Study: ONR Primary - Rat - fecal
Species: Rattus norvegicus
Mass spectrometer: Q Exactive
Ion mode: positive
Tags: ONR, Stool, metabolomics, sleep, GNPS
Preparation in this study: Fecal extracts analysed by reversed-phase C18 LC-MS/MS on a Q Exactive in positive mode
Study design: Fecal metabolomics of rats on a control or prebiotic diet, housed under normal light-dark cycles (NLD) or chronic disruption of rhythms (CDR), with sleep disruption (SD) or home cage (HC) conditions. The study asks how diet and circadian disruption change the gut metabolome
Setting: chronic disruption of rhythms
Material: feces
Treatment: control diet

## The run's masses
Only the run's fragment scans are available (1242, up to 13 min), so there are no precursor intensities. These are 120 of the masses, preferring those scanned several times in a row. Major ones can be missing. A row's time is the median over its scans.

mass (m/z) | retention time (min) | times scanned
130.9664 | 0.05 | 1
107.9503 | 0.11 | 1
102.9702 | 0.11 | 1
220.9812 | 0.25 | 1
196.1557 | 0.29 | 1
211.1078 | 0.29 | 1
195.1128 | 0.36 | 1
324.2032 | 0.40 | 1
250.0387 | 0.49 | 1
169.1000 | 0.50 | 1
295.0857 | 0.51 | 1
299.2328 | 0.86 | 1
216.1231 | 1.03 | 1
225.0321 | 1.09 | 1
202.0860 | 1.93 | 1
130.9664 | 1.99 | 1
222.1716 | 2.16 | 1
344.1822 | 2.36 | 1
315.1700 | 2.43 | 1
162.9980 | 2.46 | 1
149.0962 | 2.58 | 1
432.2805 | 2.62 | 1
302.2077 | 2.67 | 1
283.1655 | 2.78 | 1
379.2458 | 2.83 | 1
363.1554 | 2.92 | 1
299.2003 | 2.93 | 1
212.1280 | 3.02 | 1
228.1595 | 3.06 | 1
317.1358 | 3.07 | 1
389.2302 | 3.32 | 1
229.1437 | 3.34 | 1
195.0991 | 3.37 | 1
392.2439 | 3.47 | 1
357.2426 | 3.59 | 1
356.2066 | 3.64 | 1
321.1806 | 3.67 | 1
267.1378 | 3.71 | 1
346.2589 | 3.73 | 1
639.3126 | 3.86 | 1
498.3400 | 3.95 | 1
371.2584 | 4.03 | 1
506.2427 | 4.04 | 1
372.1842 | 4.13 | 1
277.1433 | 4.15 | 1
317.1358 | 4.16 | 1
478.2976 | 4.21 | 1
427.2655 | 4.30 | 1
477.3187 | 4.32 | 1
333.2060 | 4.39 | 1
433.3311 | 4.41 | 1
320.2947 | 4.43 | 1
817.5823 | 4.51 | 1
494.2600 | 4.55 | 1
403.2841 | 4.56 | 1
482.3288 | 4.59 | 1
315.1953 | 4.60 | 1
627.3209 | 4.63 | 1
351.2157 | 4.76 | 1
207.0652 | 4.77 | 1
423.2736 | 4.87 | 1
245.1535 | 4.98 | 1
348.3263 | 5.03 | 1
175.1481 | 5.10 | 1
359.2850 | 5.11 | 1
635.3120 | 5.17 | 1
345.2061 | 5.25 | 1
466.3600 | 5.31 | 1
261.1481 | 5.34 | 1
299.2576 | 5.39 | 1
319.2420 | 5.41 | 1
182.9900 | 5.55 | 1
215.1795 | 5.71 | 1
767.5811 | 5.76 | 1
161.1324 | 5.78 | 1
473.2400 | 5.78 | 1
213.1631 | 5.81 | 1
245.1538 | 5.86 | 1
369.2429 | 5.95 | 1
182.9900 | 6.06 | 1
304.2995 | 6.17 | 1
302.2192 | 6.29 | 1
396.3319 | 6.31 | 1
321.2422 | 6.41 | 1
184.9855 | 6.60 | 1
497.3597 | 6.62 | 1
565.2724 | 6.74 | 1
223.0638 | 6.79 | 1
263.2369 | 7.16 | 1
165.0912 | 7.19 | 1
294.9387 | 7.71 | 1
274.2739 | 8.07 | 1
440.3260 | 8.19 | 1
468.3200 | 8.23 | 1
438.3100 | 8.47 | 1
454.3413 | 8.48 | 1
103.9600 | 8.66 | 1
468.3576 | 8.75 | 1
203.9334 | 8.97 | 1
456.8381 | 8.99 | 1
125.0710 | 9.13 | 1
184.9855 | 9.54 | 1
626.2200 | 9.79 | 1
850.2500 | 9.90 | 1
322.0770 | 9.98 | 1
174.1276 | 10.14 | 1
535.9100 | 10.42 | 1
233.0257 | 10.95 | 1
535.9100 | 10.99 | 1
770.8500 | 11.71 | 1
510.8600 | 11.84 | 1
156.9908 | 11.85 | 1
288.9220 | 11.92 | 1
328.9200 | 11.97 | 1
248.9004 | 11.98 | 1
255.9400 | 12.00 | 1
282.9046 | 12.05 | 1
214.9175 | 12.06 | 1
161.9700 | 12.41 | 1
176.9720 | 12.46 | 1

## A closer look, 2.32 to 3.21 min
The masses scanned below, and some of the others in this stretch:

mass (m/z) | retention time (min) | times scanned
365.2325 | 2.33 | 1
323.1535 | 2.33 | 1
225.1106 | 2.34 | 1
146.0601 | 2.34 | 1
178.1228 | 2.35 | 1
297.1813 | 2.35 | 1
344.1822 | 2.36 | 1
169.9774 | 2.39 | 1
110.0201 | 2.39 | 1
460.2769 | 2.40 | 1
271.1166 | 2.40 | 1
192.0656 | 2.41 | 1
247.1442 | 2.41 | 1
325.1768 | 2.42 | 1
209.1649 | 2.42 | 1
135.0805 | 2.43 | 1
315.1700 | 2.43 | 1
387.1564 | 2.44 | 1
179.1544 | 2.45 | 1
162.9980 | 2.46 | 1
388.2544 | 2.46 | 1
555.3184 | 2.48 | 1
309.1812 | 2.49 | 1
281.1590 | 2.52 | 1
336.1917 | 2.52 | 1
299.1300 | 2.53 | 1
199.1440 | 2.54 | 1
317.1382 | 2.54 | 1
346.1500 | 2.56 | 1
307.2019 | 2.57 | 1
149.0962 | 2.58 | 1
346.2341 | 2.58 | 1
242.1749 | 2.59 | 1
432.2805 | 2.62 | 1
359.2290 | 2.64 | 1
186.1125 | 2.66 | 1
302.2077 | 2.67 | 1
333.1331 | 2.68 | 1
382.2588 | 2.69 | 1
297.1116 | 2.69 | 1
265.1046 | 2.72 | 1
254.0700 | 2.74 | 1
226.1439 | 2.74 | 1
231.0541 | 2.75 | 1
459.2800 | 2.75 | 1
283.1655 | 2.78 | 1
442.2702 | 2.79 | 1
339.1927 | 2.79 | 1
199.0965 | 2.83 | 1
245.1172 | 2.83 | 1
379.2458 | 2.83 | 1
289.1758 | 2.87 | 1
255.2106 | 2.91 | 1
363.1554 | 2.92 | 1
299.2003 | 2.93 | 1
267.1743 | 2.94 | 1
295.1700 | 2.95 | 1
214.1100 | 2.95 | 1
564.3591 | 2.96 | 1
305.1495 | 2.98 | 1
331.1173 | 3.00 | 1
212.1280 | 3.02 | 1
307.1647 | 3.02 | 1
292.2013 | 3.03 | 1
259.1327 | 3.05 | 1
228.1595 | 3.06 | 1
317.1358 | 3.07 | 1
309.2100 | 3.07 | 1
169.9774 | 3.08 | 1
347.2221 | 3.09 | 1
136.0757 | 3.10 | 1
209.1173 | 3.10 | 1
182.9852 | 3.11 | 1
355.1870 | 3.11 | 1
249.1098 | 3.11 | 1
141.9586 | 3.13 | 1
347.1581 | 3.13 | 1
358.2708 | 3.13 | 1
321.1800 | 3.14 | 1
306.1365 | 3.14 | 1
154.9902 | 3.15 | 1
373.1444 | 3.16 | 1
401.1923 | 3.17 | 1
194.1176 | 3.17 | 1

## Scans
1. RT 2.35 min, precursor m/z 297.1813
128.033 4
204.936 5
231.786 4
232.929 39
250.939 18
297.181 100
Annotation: Likely inorganic or metal-containing ion. This scan alone may not settle the call.

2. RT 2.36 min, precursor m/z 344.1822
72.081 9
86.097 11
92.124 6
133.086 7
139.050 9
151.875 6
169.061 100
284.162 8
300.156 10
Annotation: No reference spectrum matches. No formula scored well. Fragments with one fitting formula: 169.061 C7H9N2O3+, 139.050 C6H7N2O2+, 133.086 C6H13O3+, 86.097 C5H12N+, 72.081 C4H10N+.

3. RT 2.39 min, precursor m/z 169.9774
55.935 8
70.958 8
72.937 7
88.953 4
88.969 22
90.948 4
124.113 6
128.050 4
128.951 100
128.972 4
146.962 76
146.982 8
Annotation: Likely inorganic or metal-containing ion.

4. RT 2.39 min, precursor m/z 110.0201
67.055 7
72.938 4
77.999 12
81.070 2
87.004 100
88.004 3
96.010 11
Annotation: Likely inorganic or metal-containing ion. This scan alone may not settle the call.

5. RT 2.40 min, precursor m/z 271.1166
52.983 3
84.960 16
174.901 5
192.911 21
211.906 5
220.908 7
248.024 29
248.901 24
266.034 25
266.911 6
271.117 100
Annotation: Likely inorganic or metal-containing ion. This scan alone may not settle the call.

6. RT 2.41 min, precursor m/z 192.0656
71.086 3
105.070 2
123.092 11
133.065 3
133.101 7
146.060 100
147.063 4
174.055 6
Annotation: Tentatively 5-hydroxyindole-3-acetic acid, O=C(O)Cc1c[nH]c2ccc(O)cc12 (C10H9NO3, [M+H]+). Class: Indoles and derivatives.
Structure candidates for C10H9NO3 [M+H]+, most likely first:
5-hydroxyindole-3-acetic acid, O=C(O)Cc1c[nH]c2ccc(O)cc12 (56%)
(2-oxo-2,3-dihydro-1H-indol-3-yl)acetic acid, O=C(O)CC1C(O)=Nc2ccccc21 (7%)
other (37%)
Assigned peaks:
146.060 = C9H8NO+ (CH2O2 lost)
174.055 = C10H8NO2+ (H2O lost)

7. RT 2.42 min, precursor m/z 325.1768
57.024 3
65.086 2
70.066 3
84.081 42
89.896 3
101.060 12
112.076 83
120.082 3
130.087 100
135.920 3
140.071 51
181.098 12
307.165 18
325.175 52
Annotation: Best ion formula, uncertain: C16H25N2O5+.
Assigned peaks:
84.081 = C5H10N+
101.060 = C5H9O2+
112.076 = C6H10NO+
130.087 = C6H12NO2+ (C10H13NO3 lost)
140.071 = C7H10NO2+ (C9H15NO3 lost)
181.098 = C9H13N2O2+ (C7H12O3 lost)
307.165 = C16H23N2O4+ (H2O lost)
325.175 = C16H25N2O5+ (precursor)

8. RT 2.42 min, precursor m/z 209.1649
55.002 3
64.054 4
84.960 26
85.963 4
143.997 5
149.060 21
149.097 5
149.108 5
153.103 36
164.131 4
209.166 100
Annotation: Best ion formula, uncertain: C12H21N2O+. This scan alone may not settle the call.

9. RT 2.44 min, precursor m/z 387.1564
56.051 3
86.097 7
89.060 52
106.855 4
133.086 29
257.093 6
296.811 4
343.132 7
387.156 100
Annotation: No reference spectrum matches. No formula scored well. Fragments with one fitting formula: 133.086 C6H13O3+, 89.060 C4H9O2+, 86.097 C5H12N+. Often a marker: 133.086 (polyethylene glycol unit), 89.060 (polyethylene glycol unit); isomers are possible.

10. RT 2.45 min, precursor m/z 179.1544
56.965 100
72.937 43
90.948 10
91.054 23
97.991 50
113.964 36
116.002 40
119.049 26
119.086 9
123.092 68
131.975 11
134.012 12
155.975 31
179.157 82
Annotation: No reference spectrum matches. No formula scored well. Neutral losses: C4H8 to 123.092. Fragments with one fitting formula: 123.092 C7H11N2+, 119.086 C9H11+, 91.054 C7H7+. Often a marker: 91.054 (benzyl or tropylium); isomers are possible.

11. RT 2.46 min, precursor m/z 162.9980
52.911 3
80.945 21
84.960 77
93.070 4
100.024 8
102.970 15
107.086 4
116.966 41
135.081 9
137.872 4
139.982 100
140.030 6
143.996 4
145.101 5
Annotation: Likely inorganic or metal-containing ion.

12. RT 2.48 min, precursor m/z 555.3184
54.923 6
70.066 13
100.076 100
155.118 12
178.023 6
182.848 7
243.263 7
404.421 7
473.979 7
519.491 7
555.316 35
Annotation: Best ion formula, uncertain: C30H43N4O6+. This scan alone may not settle the call.
Assigned peaks:
70.066 = C4H8N+
100.076 = C5H10NO+
155.118 = C8H15N2O+
555.316 = C30H43N4O6+ (precursor)

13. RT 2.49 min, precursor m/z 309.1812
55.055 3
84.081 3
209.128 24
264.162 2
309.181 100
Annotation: Best ion formula, uncertain: C16H25N2O4+. This scan alone may not settle the call.
Assigned peaks:
55.055 = C4H7+
84.081 = C5H10N+
209.128 = C11H17N2O2+ (C5H8O2 lost)
309.181 = C16H25N2O4+ (precursor)

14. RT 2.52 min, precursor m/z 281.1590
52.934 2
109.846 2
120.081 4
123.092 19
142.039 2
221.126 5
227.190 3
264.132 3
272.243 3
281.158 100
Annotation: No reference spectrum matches. No formula scored well. Fragments with one fitting formula: 123.092 C7H11N2+, 120.081 C8H10N+. Often a marker: 120.081 (phenylalanine immonium); isomers are possible.

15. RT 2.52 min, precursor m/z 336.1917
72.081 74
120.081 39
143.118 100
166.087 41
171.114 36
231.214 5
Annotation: [M+H]+ of C17H25N3O4; a weak lead is Ala-Val-Phe, CC(N)C(=O)NC(C(=O)NC(Cc1ccccc1)C(=O)O)C(C)C or something close to it. Class: Polypeptides.
Structure candidates for C17H25N3O4 [M+H]+, most likely first:
Ala-Val-Phe, CC(N)C(=O)NC(C(=O)NC(Cc1ccccc1)C(=O)O)C(C)C (25%)
Val-Ala-Phe, CC(NC(=O)C(N)C(C)C)C(=O)NC(Cc1ccccc1)C(=O)O (7%)
other (68%)
Assigned peaks:
72.081 = C4H10N+
120.081 = C8H10N+
143.118 = C7H15N2O+ (C10H11NO3 lost)
166.087 = C9H12NO2+ (C8H14N2O2 lost)
171.114 = C8H15N2O2+ (C9H11NO2 lost)

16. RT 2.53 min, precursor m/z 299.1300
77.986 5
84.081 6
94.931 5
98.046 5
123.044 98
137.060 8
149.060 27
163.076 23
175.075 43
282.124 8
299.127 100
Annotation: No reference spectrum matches. No formula scored well. Fragments with one fitting formula: 123.044 C7H7O2+, 84.081 C5H10N+.

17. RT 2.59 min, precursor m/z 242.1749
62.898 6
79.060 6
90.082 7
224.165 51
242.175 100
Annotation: The ion is C13H24NO3+.
Structure candidates for C13H23NO3 [M+H]+, most likely first:
Dioscoretine, CC(CC(=O)O)CC1(O)CC2CCC1CN2C (12%)
COC(=O)C1(C2(O)CCCN(C)CC2)CCC1 (3%)
other (85%)
Assigned peaks:
224.165 = C13H22NO2+ (H2O lost)
242.175 = C13H24NO3+ (precursor)

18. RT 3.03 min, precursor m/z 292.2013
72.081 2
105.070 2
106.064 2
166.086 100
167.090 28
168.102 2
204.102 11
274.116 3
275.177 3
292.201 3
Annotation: The ion is C16H26N3O2+.
Structure candidates for C16H25N3O2 [M+H]+, most likely first:
NCCCCNCCCNC(=O)C=Cc1ccc(O)cc1 (in silico) (13%)
p-Coumaroyl spermidine, NCCCNCCCCNC(=O)C=Cc1ccc(O)cc1 (7%)
other (80%)
Assigned peaks:
166.086 = C9H12NO2+ (C7H14N2 lost)
204.102 = C12H14NO2+ (C4H12N2 lost)
292.201 = C16H26N3O2+ (precursor)

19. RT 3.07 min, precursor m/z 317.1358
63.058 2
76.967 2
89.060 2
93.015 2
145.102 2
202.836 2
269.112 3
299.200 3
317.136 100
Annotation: The ion is C16H22NaO5+. This scan alone may not settle the call.

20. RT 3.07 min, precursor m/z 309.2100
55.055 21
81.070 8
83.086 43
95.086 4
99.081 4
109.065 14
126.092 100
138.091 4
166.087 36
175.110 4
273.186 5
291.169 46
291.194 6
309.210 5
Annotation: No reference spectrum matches. No formula scored well. Fragments with one fitting formula: 109.065 C7H9O+, 83.086 C6H11+, 81.070 C6H9+, 55.055 C4H7+.

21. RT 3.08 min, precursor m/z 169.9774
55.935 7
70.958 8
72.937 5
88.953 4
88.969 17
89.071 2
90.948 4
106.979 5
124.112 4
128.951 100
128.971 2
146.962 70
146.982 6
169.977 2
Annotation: Likely inorganic or metal-containing ion.

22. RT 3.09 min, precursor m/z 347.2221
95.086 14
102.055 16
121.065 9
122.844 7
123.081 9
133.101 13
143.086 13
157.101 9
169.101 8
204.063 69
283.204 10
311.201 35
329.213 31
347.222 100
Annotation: The ion is C21H31O4+. Class: Steroids and steroid derivatives.
Structure candidates for C21H30O4 [M+H]+, most likely first:
Corticosterone, CC12CCC(=O)C=C1CCC1C2C(O)CC2(C)C(C(=O)CO)CCC12 (28%)
CC12CCC(=O)CC1=CCC1C2C(O)CC2(C)C(C(=O)CO)CCC12 (9%)
CC(=O)C1CCC2C3CC(O)C4=CC(=O)CCC4(C)C3(O)CCC12C (7%)
CC12CCC(O)=CC1=CCC1C2C(O)CC2(C)C(C(=O)CO)CCC12 (4%)
other (52%)
Assigned peaks:
95.086 = C7H11+
121.065 = C8H9O+
123.081 = C8H11O+
133.101 = C10H13+
143.086 = C11H11+
157.101 = C12H13+ (C9H18O4 lost)
169.101 = C13H13+ (C8H18O4 lost)
311.201 = C21H27O2+ (2 H2O lost)
329.213 = C21H29O3+ (H2O lost)
347.222 = C21H31O4+ (precursor)

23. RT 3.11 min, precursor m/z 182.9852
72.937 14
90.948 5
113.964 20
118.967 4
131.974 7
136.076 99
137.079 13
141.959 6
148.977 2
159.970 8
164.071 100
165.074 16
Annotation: Reads as iron adduct ion (FeC5H7N2O2+). This scan alone may not settle the call.

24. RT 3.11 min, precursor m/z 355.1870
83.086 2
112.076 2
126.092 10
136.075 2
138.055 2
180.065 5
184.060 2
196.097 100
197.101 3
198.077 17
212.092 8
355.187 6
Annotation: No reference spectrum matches. Formula candidates: C17H27N2O6+, score 0.58. If right, neutral C17H26N2O6, [M+H]+. Under C17H27N2O6+: assigned product ions: 212.092 C10H14NO4+, 198.077 C9H12NO4+, 196.097 C10H14NO3+, 180.065 C9H10NO3+, 126.092 C7H12NO+.

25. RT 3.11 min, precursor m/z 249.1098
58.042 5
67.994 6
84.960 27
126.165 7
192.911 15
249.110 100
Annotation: The ion is C12H18NaO4+. This ion alone may not settle the call.

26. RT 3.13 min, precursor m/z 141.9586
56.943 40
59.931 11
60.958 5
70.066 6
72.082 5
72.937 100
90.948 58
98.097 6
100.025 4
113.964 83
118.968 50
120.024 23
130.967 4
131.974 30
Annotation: Likely inorganic or metal-containing ion.

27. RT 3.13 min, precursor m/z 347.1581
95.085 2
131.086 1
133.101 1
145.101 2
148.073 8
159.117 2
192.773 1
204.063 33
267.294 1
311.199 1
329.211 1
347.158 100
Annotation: Best ion formula, uncertain: C16H24N2NaO5+. This scan alone may not settle the call.
Assigned peaks:
95.085 = C7H11+
131.086 = C10H11+
133.101 = C10H13+
145.101 = C11H13+
148.073 = C7H11NNaO+ (C9H13NO4 lost)
159.117 = C12H15+ (C4H9N2NaO5 lost)
204.063 = C9H11NNaO3+ (C7H13NO2 lost)
347.158 = C16H24N2NaO5+ (precursor)

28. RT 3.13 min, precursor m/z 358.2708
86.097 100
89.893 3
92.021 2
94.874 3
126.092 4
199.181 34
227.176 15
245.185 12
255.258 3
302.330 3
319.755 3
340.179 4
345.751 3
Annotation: C18H36N3O4+; most likely C18H35N3O4 as [M+H]+. No structure assigned.
Structure candidates for C18H35N3O4 [M+H]+, most likely first:
Leu-leu-leu, CC(C)CC(N)C(=O)NC(CC(C)C)C(=O)NC(CC(C)C)C(=O)O (15%)
Ile-Ile-Ile, CCC(C)C(N)C(=O)NC(C(=O)NC(C(=O)O)C(C)CC)C(C)CC (4%)
other (81%)
Assigned peaks:
86.097 = C5H12N+
199.181 = C11H23N2O+ (C7H13NO3 lost)
227.176 = C12H23N2O2+ (C6H13NO2 lost)
245.185 = C12H25N2O3+ (C6H11NO lost)

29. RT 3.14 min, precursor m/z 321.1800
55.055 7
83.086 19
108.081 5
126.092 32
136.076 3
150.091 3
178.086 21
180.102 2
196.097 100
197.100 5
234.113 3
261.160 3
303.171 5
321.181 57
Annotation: Best ion formula, uncertain: C17H25N2O4+.
Assigned peaks:
55.055 = C4H7+
83.086 = C6H11+
108.081 = C7H10N+
126.092 = C7H12NO+ (C10H13NO3 lost)
178.086 = C10H12NO2+ (C7H13NO2 lost)
196.097 = C10H14NO3+ (C7H11NO lost)
303.171 = C17H23N2O3+ (H2O lost)
321.181 = C17H25N2O4+ (precursor)

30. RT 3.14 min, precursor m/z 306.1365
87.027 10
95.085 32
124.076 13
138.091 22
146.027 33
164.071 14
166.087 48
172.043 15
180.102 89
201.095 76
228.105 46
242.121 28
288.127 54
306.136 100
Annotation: C13H24NO5S+; most likely C13H23NO5S as [M+H]+. No structure assigned. This scan alone may not settle the call.
Assigned peaks:
87.027 = C4H7S+
95.085 = C7H11+
124.076 = C7H10NO+ (C6H14O4S lost)
138.091 = C8H12NO+ (C5H12O4S lost)
146.027 = C5H8NO2S+ (C8H16O3 lost)
164.071 = C9H10NO2+
166.087 = C9H12NO2+
172.043 = C7H10NO2S+ (C6H14O3 lost)
180.102 = C10H14NO2+
201.095 = C10H17O2S+ (C3H7NO3 lost)
228.105 = C11H18NO2S+ (C2H6O3 lost)
242.121 = C12H20NO2S+ (CH2O2 + H2O lost)
288.127 = C13H22NO4S+ (H2O lost)
306.136 = C13H24NO5S+ (precursor)

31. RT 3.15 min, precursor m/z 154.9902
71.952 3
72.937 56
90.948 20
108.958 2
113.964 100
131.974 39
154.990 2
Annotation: Likely inorganic or metal-containing ion.

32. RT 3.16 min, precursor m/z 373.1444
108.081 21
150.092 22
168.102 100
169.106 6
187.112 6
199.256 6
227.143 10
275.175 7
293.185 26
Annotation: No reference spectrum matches. No formula scored well. Fragments with one fitting formula: 150.092 C9H12NO+, 108.081 C7H10N+.

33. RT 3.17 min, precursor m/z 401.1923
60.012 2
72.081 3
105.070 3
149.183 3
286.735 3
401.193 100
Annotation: Best ion formula, uncertain: C21H30NaO6+. This scan alone may not settle the call.

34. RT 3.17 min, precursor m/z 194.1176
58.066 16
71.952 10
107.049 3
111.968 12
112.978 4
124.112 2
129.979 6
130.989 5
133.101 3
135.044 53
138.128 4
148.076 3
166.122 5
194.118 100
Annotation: C11H16NO2+; most likely C11H16NO2 as [M]+. No structure assigned.
Structure candidates for C11H16NO2 [M]+, most likely first:
(4-carboxyphenyl)methyl-trimethylazanium, C[N+](C)(C)Cc1ccc(C(=O)O)cc1 (48%)
(3-carboxyphenyl)methyl-trimethylazanium, C[N+](C)(C)Cc1cccc(C(=O)O)c1 (3%)
other (49%)
Assigned peaks:
58.066 = C3H8N+ (C8H8O2 lost)
107.049 = C7H7O+ (C4H9NO lost)
133.101 = C10H13+ (CH3NO2 lost)
135.044 = C8H7O2+ (C3H9N lost)
138.128 = C9H16N+ (C2O2 lost)
148.076 = C9H10NO+ (C2H6O lost)
166.122 = C10H16NO+ (CO lost)
194.118 = C11H16NO2+ (precursor)

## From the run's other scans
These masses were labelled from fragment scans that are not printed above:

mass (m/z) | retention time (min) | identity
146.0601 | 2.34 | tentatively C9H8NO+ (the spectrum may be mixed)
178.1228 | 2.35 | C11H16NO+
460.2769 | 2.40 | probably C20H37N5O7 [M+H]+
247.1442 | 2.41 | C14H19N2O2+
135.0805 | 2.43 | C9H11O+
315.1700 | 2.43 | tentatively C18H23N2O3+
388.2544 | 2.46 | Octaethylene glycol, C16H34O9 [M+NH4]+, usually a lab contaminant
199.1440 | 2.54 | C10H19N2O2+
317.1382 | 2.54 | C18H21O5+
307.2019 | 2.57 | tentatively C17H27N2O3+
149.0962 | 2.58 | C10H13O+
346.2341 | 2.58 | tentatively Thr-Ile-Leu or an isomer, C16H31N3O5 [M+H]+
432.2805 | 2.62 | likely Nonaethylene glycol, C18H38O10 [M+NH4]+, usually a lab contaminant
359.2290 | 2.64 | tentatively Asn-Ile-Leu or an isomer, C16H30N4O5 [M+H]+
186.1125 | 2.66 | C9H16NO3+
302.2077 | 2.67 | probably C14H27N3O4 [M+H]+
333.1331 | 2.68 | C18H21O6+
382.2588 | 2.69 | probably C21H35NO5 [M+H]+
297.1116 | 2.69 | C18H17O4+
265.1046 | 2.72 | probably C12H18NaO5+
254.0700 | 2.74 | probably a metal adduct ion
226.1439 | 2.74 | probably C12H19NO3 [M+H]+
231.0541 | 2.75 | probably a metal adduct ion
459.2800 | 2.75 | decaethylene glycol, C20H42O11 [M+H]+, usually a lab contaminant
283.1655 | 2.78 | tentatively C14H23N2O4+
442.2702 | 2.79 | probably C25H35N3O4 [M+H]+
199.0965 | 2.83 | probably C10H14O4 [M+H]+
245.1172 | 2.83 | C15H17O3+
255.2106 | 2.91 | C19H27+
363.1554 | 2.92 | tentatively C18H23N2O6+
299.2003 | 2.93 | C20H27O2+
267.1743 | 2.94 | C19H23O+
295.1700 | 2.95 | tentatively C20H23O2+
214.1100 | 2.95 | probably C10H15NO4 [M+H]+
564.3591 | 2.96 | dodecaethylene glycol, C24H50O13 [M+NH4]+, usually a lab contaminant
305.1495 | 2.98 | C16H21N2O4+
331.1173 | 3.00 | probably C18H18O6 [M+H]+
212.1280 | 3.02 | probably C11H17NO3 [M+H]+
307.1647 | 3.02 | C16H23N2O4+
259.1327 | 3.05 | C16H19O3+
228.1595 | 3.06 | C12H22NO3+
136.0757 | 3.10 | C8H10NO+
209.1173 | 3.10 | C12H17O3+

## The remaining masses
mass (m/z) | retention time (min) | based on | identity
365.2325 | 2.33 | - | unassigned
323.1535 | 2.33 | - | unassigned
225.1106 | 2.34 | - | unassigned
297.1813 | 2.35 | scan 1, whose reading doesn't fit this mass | unassigned
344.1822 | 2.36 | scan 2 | unassigned
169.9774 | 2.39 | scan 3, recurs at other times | probably an inorganic or metal-containing ion (perhaps background, or a peak's tail)
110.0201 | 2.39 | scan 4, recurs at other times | probably an inorganic or metal-containing ion (perhaps background, or a peak's tail)
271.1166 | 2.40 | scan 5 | probably an inorganic or metal-containing ion
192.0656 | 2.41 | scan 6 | tentatively 5-hydroxyindole-3-acetic acid, C10H9NO3 [M+H]+
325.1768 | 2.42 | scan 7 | tentatively C16H25N2O5+
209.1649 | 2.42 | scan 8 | tentatively C12H21N2O+
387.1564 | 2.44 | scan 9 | unassigned
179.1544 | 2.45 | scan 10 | unassigned
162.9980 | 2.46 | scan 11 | probably an inorganic or metal-containing ion
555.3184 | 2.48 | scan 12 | tentatively C30H43N4O6+
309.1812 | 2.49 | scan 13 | tentatively C16H25N2O4+
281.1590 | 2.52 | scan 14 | unassigned
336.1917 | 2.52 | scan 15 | tentatively Ala-Val-Phe or an isomer, C17H25N3O4 [M+H]+
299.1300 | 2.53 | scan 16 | unassigned
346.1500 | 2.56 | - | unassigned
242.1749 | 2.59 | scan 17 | C13H24NO3+
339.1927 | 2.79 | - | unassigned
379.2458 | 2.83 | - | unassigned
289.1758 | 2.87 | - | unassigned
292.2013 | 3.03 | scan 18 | C16H26N3O2+
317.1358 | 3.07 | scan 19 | probably C16H22NaO5+
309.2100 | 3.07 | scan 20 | unassigned
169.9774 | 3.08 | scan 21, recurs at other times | probably an inorganic or metal-containing ion (perhaps background, or a peak's tail)
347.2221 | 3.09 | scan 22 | C21H31O4+
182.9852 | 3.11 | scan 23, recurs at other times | probably an iron adduct ion (perhaps background, or a peak's tail)
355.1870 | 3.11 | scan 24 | unassigned
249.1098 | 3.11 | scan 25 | probably C12H18NaO4+
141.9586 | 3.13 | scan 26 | probably an inorganic or metal-containing ion
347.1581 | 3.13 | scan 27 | tentatively C16H24N2NaO5+
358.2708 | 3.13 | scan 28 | probably C18H35N3O4 [M+H]+
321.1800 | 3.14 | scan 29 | tentatively C17H25N2O4+
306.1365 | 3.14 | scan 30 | probably C13H23NO5S [M+H]+
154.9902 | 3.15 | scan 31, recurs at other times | probably an inorganic or metal-containing ion (perhaps background, or a peak's tail)
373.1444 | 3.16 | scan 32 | unassigned
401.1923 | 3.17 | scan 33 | tentatively C21H30NaO6+
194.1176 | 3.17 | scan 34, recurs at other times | probably C11H16NO2 [M]+ (perhaps background, or a peak's tail)